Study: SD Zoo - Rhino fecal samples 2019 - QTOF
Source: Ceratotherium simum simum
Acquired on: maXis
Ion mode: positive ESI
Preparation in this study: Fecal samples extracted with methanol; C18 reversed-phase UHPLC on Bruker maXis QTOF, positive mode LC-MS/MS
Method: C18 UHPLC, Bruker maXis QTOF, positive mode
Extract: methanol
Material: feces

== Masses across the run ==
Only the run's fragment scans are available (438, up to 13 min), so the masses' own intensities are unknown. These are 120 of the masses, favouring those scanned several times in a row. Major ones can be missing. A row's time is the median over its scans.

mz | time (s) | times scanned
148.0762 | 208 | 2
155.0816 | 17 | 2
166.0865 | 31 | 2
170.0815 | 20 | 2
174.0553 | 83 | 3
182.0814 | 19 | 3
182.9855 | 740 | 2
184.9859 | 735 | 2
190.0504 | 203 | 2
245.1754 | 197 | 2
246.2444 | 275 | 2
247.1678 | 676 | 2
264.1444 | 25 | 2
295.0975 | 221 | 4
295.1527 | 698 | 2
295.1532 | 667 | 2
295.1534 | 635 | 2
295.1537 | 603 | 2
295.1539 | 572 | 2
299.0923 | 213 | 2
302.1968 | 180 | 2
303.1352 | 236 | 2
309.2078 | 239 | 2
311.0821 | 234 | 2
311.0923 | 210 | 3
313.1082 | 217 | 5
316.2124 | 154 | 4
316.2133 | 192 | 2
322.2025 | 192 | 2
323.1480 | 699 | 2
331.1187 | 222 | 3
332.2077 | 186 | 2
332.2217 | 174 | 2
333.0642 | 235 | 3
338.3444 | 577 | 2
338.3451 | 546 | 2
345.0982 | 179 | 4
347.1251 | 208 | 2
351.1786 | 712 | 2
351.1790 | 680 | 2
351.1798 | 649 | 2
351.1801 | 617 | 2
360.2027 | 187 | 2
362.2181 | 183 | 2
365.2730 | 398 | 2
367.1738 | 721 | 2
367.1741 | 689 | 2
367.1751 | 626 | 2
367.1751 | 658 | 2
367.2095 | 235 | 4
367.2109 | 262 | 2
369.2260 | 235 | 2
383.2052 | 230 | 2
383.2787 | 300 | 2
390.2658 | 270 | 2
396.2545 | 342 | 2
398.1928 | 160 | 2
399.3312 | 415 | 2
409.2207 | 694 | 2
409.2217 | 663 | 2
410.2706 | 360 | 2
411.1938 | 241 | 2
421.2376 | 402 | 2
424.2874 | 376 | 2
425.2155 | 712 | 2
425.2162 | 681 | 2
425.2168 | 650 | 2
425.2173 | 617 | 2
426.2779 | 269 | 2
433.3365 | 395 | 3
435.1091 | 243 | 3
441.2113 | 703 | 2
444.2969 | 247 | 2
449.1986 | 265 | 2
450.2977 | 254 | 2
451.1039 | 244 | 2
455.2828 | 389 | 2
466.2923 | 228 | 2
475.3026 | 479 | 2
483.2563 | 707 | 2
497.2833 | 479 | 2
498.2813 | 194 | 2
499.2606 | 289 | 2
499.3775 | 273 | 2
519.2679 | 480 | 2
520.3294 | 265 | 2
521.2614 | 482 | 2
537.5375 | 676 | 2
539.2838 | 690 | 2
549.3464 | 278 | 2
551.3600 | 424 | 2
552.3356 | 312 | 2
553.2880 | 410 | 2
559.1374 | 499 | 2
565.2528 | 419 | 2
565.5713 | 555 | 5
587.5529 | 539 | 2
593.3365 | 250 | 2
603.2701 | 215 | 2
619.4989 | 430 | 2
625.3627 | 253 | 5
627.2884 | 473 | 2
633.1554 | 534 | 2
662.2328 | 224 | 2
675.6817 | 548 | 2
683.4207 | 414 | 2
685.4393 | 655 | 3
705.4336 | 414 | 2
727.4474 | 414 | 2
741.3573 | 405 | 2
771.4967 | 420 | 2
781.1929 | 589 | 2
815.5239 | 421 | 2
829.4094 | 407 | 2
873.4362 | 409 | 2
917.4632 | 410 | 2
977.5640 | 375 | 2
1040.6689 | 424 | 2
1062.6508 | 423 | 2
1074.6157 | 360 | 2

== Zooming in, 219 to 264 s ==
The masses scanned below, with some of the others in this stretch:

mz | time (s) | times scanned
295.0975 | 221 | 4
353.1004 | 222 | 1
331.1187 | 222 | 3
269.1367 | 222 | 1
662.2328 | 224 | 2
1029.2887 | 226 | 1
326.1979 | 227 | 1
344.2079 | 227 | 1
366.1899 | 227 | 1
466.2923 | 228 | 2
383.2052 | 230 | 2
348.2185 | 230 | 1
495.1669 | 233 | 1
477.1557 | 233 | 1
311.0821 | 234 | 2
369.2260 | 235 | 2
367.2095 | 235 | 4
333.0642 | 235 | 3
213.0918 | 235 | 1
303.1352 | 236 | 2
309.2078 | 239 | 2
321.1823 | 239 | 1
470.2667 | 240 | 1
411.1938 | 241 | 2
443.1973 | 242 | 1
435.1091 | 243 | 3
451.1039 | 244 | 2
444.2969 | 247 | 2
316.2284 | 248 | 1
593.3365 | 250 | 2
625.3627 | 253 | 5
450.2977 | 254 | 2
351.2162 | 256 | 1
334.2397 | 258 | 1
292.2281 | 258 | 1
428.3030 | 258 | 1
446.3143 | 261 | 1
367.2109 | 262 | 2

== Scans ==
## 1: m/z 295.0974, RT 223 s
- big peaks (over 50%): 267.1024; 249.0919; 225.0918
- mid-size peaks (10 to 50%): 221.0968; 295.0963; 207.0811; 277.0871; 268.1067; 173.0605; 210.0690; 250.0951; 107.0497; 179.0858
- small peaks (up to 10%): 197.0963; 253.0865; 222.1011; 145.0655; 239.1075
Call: Ion formula C18H15O4+; adduct and structure open.

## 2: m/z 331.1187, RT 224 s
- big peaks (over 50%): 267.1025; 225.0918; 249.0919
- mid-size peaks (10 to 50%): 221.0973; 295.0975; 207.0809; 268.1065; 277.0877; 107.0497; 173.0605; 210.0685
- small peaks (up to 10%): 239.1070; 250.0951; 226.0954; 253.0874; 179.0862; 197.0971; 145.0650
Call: Assigned product ions: 267.1025 C17H15O3+, 225.0918 C15H13O2+. C18H19O6+; most likely C18H18O6 as [M+H]+. No structure assigned.

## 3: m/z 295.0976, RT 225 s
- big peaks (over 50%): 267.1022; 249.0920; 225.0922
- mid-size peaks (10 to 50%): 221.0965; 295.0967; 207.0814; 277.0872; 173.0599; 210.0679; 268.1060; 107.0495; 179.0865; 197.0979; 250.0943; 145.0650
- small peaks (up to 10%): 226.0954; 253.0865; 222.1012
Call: Elutes with scan 2, and the two masses fit one molecule, C18H18O6, as [M+H]+ there and [M+H-2H2O]+ here. So this ion is probably C18H15O4+.

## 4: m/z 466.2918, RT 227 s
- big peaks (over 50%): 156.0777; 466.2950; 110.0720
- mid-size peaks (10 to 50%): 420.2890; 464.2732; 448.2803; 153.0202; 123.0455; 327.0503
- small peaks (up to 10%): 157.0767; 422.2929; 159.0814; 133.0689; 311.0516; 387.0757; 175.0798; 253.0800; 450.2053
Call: Precursor loses H2O to 448.2803, CH2O2 to 420.2890. C24H40N3O6+; most likely C24H39N3O6 as [M+H]+. No structure assigned. This scan alone may not settle the call.

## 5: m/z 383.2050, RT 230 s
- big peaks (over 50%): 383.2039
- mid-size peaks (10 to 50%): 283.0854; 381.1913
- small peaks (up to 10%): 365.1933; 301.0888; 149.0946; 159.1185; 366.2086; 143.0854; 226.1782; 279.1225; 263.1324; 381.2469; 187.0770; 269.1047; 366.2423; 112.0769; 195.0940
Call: Precursor loses H2O to 365.1933. Tentative composition C24H31O2S+. This scan alone may not settle the call.

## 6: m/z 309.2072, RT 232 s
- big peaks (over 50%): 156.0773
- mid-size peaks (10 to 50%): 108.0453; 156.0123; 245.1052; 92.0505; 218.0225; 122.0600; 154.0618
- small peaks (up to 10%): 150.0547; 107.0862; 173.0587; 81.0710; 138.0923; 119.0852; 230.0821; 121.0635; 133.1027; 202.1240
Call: Tentative composition C18H29O4+. This scan alone may not settle the call. Some main peaks are unassigned, so the spectrum may be mixed.

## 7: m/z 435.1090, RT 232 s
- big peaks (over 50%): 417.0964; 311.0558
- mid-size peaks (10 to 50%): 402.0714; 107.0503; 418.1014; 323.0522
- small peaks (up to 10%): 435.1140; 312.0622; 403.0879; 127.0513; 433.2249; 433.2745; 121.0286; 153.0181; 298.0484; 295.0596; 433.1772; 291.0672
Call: Precursor loses H2O to 417.0964. C24H19O8+; most likely C24H18O8 as [M+H]+. No structure assigned.

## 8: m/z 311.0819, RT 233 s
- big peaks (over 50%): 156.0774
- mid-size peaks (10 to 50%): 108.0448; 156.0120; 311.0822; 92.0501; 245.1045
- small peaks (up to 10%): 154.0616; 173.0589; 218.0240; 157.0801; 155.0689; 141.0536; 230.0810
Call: Fragment formulas: 156.0774 C6H10N3O2+, 108.0448 C6H6NO+. Likely Sulfadimethoxine, COc1cc(NS(=O)(=O)c2ccc(N)cc2)nc(OC)n1 (C12H14N4O4S, [M+H]+). Class: Benzene and substituted derivatives.
Chance of each structure for C12H14N4O4S [M+H]+:
  Sulfadimethoxine, COc1cc(NS(=O)(=O)c2ccc(N)cc2)nc(OC)n1 (79%)
  sulphamoprine, COc1cc(OC)nc(NS(=O)(=O)c2ccc(N)cc2)n1 (9%)
  Sulfadoxine, COc1ncnc(NS(=O)(=O)c2ccc(N)cc2)c1OC (5%)
  not listed (7%)

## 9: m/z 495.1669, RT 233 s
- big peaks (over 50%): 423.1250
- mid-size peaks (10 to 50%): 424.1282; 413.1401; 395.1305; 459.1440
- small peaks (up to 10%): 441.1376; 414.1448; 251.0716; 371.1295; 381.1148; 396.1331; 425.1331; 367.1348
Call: Precursor loses 2 H2O to 459.1440. Fragments: 423.1250 C27H19O5+, 413.1401 C26H21O5+. Tentative composition C27H27O9+.

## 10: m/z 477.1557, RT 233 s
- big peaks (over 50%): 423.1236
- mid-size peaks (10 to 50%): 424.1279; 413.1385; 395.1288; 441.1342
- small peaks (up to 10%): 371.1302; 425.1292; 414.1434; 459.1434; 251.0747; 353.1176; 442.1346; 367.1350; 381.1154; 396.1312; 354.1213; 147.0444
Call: Precursor loses 2 H2O to 441.1342, 3 H2O to 423.1236, CH2O2 + H2O to 413.1385. Assigned product ions: 459.1434 C27H23O7+, 441.1342 C27H21O6+, 423.1236 C27H19O5+, 413.1385 C26H21O5+, 395.1288 C26H19O4+, 371.1302 C24H19O4+. C27H25O8+; most likely C27H24O8 as [M+H]+. No structure assigned.

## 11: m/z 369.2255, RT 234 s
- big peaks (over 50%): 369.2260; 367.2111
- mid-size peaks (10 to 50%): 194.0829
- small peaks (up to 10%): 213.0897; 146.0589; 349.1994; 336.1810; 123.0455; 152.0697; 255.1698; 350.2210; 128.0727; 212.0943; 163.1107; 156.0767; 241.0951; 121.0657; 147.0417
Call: Tentative composition C18H34NaO6+. This scan alone may not settle the call.

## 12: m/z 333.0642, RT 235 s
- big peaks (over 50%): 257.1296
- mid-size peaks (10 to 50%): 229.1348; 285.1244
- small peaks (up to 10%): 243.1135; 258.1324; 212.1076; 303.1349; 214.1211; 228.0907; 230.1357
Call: Comes out with scan 8, and the two masses fit one molecule, C12H14N4O4S, as [M+H]+ there and [M+Na]+ here. The ion is then C12H14N4NaO4S+.

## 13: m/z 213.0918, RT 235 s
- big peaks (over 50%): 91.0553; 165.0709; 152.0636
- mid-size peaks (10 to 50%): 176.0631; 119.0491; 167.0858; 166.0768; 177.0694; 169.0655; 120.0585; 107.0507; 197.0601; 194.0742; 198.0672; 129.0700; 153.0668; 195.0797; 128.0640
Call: Precursor loses 2 H2O to 177.0694, CH2O2 to 167.0858. Fragment formulas: 165.0709 C13H9+, 119.0491 C8H7O+, 91.0553 C7H7+. C14H13O2+; most likely C14H12O2 as [M+H]+. No structure assigned.
Chance of each structure for C14H12O2 [M+H]+:
  3-[(E)-2-(4-hydroxyphenyl)ethenyl]phenol, Oc1ccc(C=Cc2cccc(O)c2)cc1 (8%)
  stilbene-4,4'-diol, Oc1ccc(C=Cc2ccc(O)cc2)cc1 (7%)
  not listed (85%)

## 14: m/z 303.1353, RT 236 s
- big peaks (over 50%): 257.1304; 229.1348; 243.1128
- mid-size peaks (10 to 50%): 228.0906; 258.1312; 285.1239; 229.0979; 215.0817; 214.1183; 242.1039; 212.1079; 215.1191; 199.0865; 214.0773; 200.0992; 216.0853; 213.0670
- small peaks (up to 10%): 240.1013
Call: Fragments: 285.1239 C16H17N2O3+, 257.1304 C15H17N2O2+, 243.1128 C14H15N2O2+, 229.1348 C14H17N2O+, 229.0979 C13H13N2O2+, 215.0817 C12H11N2O2+. C16H19N2O4+; most likely C16H18N2O4 as [M+H]+. No structure assigned.
Chance of each structure for C16H18N2O4 [M+H]+:
  C=CC1=C(C)C(=O)NC1=CC1=C(C)C(CCC(=O)O)C(=O)N1 (14%)
  C=CC1=C(C)C(=CC2=C(C)C(CCC(=O)O)C(=O)N2)NC1=O (13%)
  not listed (73%)

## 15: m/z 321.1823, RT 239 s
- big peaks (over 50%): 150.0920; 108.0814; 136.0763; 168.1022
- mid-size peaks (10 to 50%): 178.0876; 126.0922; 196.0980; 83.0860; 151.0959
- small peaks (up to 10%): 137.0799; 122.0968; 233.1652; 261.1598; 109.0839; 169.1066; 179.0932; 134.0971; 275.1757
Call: C17H25N2O4+; most likely C17H24N2O4 as [M+H]+. No structure assigned.

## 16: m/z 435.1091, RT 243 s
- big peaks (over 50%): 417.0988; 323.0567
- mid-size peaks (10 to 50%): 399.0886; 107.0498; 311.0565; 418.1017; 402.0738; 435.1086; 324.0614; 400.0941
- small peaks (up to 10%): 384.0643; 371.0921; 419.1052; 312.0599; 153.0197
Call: C24H19O8+; most likely C24H18O8 as [M+H]+. No structure assigned.

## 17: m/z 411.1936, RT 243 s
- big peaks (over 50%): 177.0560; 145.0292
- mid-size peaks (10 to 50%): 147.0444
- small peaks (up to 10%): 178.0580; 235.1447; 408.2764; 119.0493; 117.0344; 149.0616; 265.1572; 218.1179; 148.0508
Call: Fragment formulas: 177.0560 C10H9O3+, 147.0444 C9H7O2+, 145.0292 C9H5O2+. Likely COc1cc(C=CC(=O)NCCCCNC(=O)C=Cc2ccc(O)cc2)ccc1O (C23H26N2O5, [M+H]+). Class: Cinnamic acids and derivatives.
Chance of each structure for C23H26N2O5 [M+H]+:
  COc1cc(C=CC(=O)NCCCCNC(=O)C=Cc2ccc(O)cc2)ccc1O (72%)
  Coumaroyl feruloylputrescine, COc1cc(C=CC(=O)N(CCCCN)C(=O)C=Cc2ccc(O)cc2)ccc1O (4%)
  not listed (24%)

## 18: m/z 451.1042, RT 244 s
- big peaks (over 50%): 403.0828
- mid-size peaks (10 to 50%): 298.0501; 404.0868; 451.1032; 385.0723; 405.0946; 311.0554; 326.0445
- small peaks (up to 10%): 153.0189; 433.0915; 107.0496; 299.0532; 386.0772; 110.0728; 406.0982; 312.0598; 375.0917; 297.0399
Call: Peaks explained: 405.0946 C23H17O7+, 403.0828 C23H15O7+, 385.0723 C23H13O6+. C24H19O9+; most likely C24H18O9 as [M+H]+. No structure assigned.

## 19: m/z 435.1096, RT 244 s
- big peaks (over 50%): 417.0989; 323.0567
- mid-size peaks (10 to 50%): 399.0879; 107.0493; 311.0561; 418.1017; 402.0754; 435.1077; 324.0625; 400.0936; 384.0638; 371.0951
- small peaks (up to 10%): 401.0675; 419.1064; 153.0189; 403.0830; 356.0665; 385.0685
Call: Fragment formulas: 417.0989 C24H17O7+, 323.0567 C18H11O6+. C24H19O8+; most likely C24H18O8 as [M+H]+. No structure assigned.

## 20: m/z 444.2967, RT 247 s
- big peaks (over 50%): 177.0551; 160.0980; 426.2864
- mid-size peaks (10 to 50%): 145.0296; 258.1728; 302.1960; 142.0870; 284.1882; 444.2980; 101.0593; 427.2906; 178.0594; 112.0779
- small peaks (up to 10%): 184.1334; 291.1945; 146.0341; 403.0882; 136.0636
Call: Precursor loses H2O to 426.2864. Ion formula C23H42NO7+; adduct and structure open. This scan alone may not settle the call.

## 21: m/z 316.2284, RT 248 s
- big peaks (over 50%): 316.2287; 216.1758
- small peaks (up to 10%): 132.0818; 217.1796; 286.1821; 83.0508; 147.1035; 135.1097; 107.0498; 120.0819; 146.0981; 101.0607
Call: Tentative composition C20H30NO2+. This scan alone may not settle the call.

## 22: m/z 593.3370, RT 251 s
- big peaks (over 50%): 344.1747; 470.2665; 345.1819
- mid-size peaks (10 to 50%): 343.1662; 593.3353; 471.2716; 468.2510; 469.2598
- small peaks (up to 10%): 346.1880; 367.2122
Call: C33H45N4O6+; most likely C33H44N4O6 as [M+H]+. No structure assigned. Class: Tetrapyrroles and derivatives. This scan alone may not settle the call.
Chance of each structure for C33H44N4O6 [M+H]+:
  CCC1=C(C)C(=O)NC1CC1=NC(=Cc2[nH]c(CC3NC(=O)C(CC)C3C)c(C)c2CCC(=O)O)C(CCC(=O)O)=C1C (in silico) (10%)
  CCC=C(C)C(Cc1[nH]c(C=C2N=C(CC3NC(=O)C(C)=C3CC)C(C)=C2CCC(=O)O)c(CCC(=O)O)c1C)NC=O (3%)
  not listed (87%)

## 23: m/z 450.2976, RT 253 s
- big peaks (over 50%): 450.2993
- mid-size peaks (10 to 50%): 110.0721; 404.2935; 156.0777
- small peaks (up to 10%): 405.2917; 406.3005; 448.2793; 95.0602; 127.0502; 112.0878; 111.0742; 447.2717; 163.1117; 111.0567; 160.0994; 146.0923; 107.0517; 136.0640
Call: Precursor loses CH2O2 to 404.2935. Tentative composition C24H40N3O5+. This scan alone may not settle the call.

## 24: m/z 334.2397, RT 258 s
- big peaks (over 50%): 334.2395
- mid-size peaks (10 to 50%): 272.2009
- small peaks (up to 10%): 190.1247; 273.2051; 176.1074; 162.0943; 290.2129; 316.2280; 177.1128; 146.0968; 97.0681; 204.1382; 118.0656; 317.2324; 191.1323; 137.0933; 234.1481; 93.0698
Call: Fragments: 290.2129 C18H28NO2+, 272.2009 C18H26NO+, 190.1247 C12H16NO+, 176.1074 C11H14NO+. C20H32NO3+; most likely C20H31NO3 as [M+H]+. No structure assigned.

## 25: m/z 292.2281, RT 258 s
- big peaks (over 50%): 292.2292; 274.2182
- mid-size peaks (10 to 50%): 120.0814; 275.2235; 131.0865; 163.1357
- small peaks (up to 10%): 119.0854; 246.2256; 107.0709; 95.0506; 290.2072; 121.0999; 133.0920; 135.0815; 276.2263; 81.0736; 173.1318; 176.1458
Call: Precursor loses H2O to 274.2182. C18H30NO2+; most likely C18H29NO2 as [M+H]+. No structure assigned.

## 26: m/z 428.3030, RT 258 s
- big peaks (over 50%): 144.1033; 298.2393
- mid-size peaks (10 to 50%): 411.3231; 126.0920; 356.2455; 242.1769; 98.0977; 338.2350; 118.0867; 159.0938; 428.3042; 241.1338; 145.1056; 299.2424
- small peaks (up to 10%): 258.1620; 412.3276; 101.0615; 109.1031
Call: Peaks explained: 356.2455 C19H34NO5+, 298.2393 C17H32NO3+, 144.1033 C7H14NO2+, 126.0920 C7H12NO+. Tentative composition C23H42NO6+.

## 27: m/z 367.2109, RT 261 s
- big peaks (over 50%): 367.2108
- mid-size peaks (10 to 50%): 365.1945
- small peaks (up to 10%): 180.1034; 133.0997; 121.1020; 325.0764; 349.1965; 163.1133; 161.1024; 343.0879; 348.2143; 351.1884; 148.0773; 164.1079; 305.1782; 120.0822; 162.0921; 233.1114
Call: Tentative composition C18H32NaO6+. This scan alone may not settle the call.

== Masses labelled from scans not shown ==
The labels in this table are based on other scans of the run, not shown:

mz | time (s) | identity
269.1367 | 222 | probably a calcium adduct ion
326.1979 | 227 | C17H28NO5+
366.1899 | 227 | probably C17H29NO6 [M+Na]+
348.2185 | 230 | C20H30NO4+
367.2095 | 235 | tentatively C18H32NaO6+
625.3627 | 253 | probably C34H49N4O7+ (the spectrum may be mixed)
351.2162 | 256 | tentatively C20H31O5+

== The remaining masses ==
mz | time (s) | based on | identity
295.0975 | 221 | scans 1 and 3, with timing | probably [M+H-2H2O]+ of the molecule that gives 331.1187 (C18H18O6)
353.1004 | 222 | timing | probably [M+Na]+ of the molecule that gives 331.1187 (C18H18O6)
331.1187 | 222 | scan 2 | probably C18H18O6 [M+H]+
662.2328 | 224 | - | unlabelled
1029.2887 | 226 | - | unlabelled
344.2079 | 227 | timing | probably [M+H]+ of the molecule that gives 366.1899 (C17H29NO6)
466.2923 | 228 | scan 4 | probably C24H39N3O6 [M+H]+
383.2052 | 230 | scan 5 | tentatively C24H31O2S+
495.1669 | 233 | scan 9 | tentatively C27H27O9+
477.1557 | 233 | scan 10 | probably C27H24O8 [M+H]+
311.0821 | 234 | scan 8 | likely Sulfadimethoxine, C12H14N4O4S [M+H]+, often an added standard
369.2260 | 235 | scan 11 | tentatively C18H34NaO6+
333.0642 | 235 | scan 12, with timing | probably [M+Na]+ of the molecule that gives 311.0821 (likely Sulfadimethoxine), often an added standard
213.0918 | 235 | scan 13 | probably C14H12O2 [M+H]+
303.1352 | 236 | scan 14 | probably C16H18N2O4 [M+H]+
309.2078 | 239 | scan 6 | tentatively C18H29O4+ (the spectrum may be mixed)
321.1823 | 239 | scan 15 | probably C17H24N2O4 [M+H]+
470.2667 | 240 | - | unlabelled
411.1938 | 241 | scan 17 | likely COc1cc(C=CC(=O)NCCCCNC(=O)C=Cc2ccc(O)cc2)ccc1O, C23H26N2O5 [M+H]+
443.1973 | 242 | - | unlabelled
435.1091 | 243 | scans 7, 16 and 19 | probably C24H18O8 [M+H]+
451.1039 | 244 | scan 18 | probably C24H18O9 [M+H]+
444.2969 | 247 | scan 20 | probably C23H42NO7+
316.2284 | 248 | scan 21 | tentatively C20H30NO2+
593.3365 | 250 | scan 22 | probably C33H44N4O6 [M+H]+
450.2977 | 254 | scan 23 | tentatively C24H40N3O5+
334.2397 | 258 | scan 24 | probably C20H31NO3 [M+H]+
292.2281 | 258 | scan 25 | probably C18H29NO2 [M+H]+
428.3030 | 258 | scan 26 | tentatively C23H42NO6+
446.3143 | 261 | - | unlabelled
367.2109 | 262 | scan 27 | tentatively C18H32NaO6+

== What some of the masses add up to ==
- At 222 s, 3 masses probably come from one molecule, C18H18O6: 331.1187 [M+H]+, 353.1004 [M+Na]+ and 295.0975 [M+H-2H2O]+.
- At 227 s, 2 masses probably come from one molecule, C17H29NO6: 366.1899 [M+Na]+ and 344.2079 [M+H]+.
- At 234 s, 2 masses probably come from one molecule, likely Sulfadimethoxine (C12H14N4O4S), often an added standard: 311.0821 [M+H]+ and 333.0642 [M+Na]+.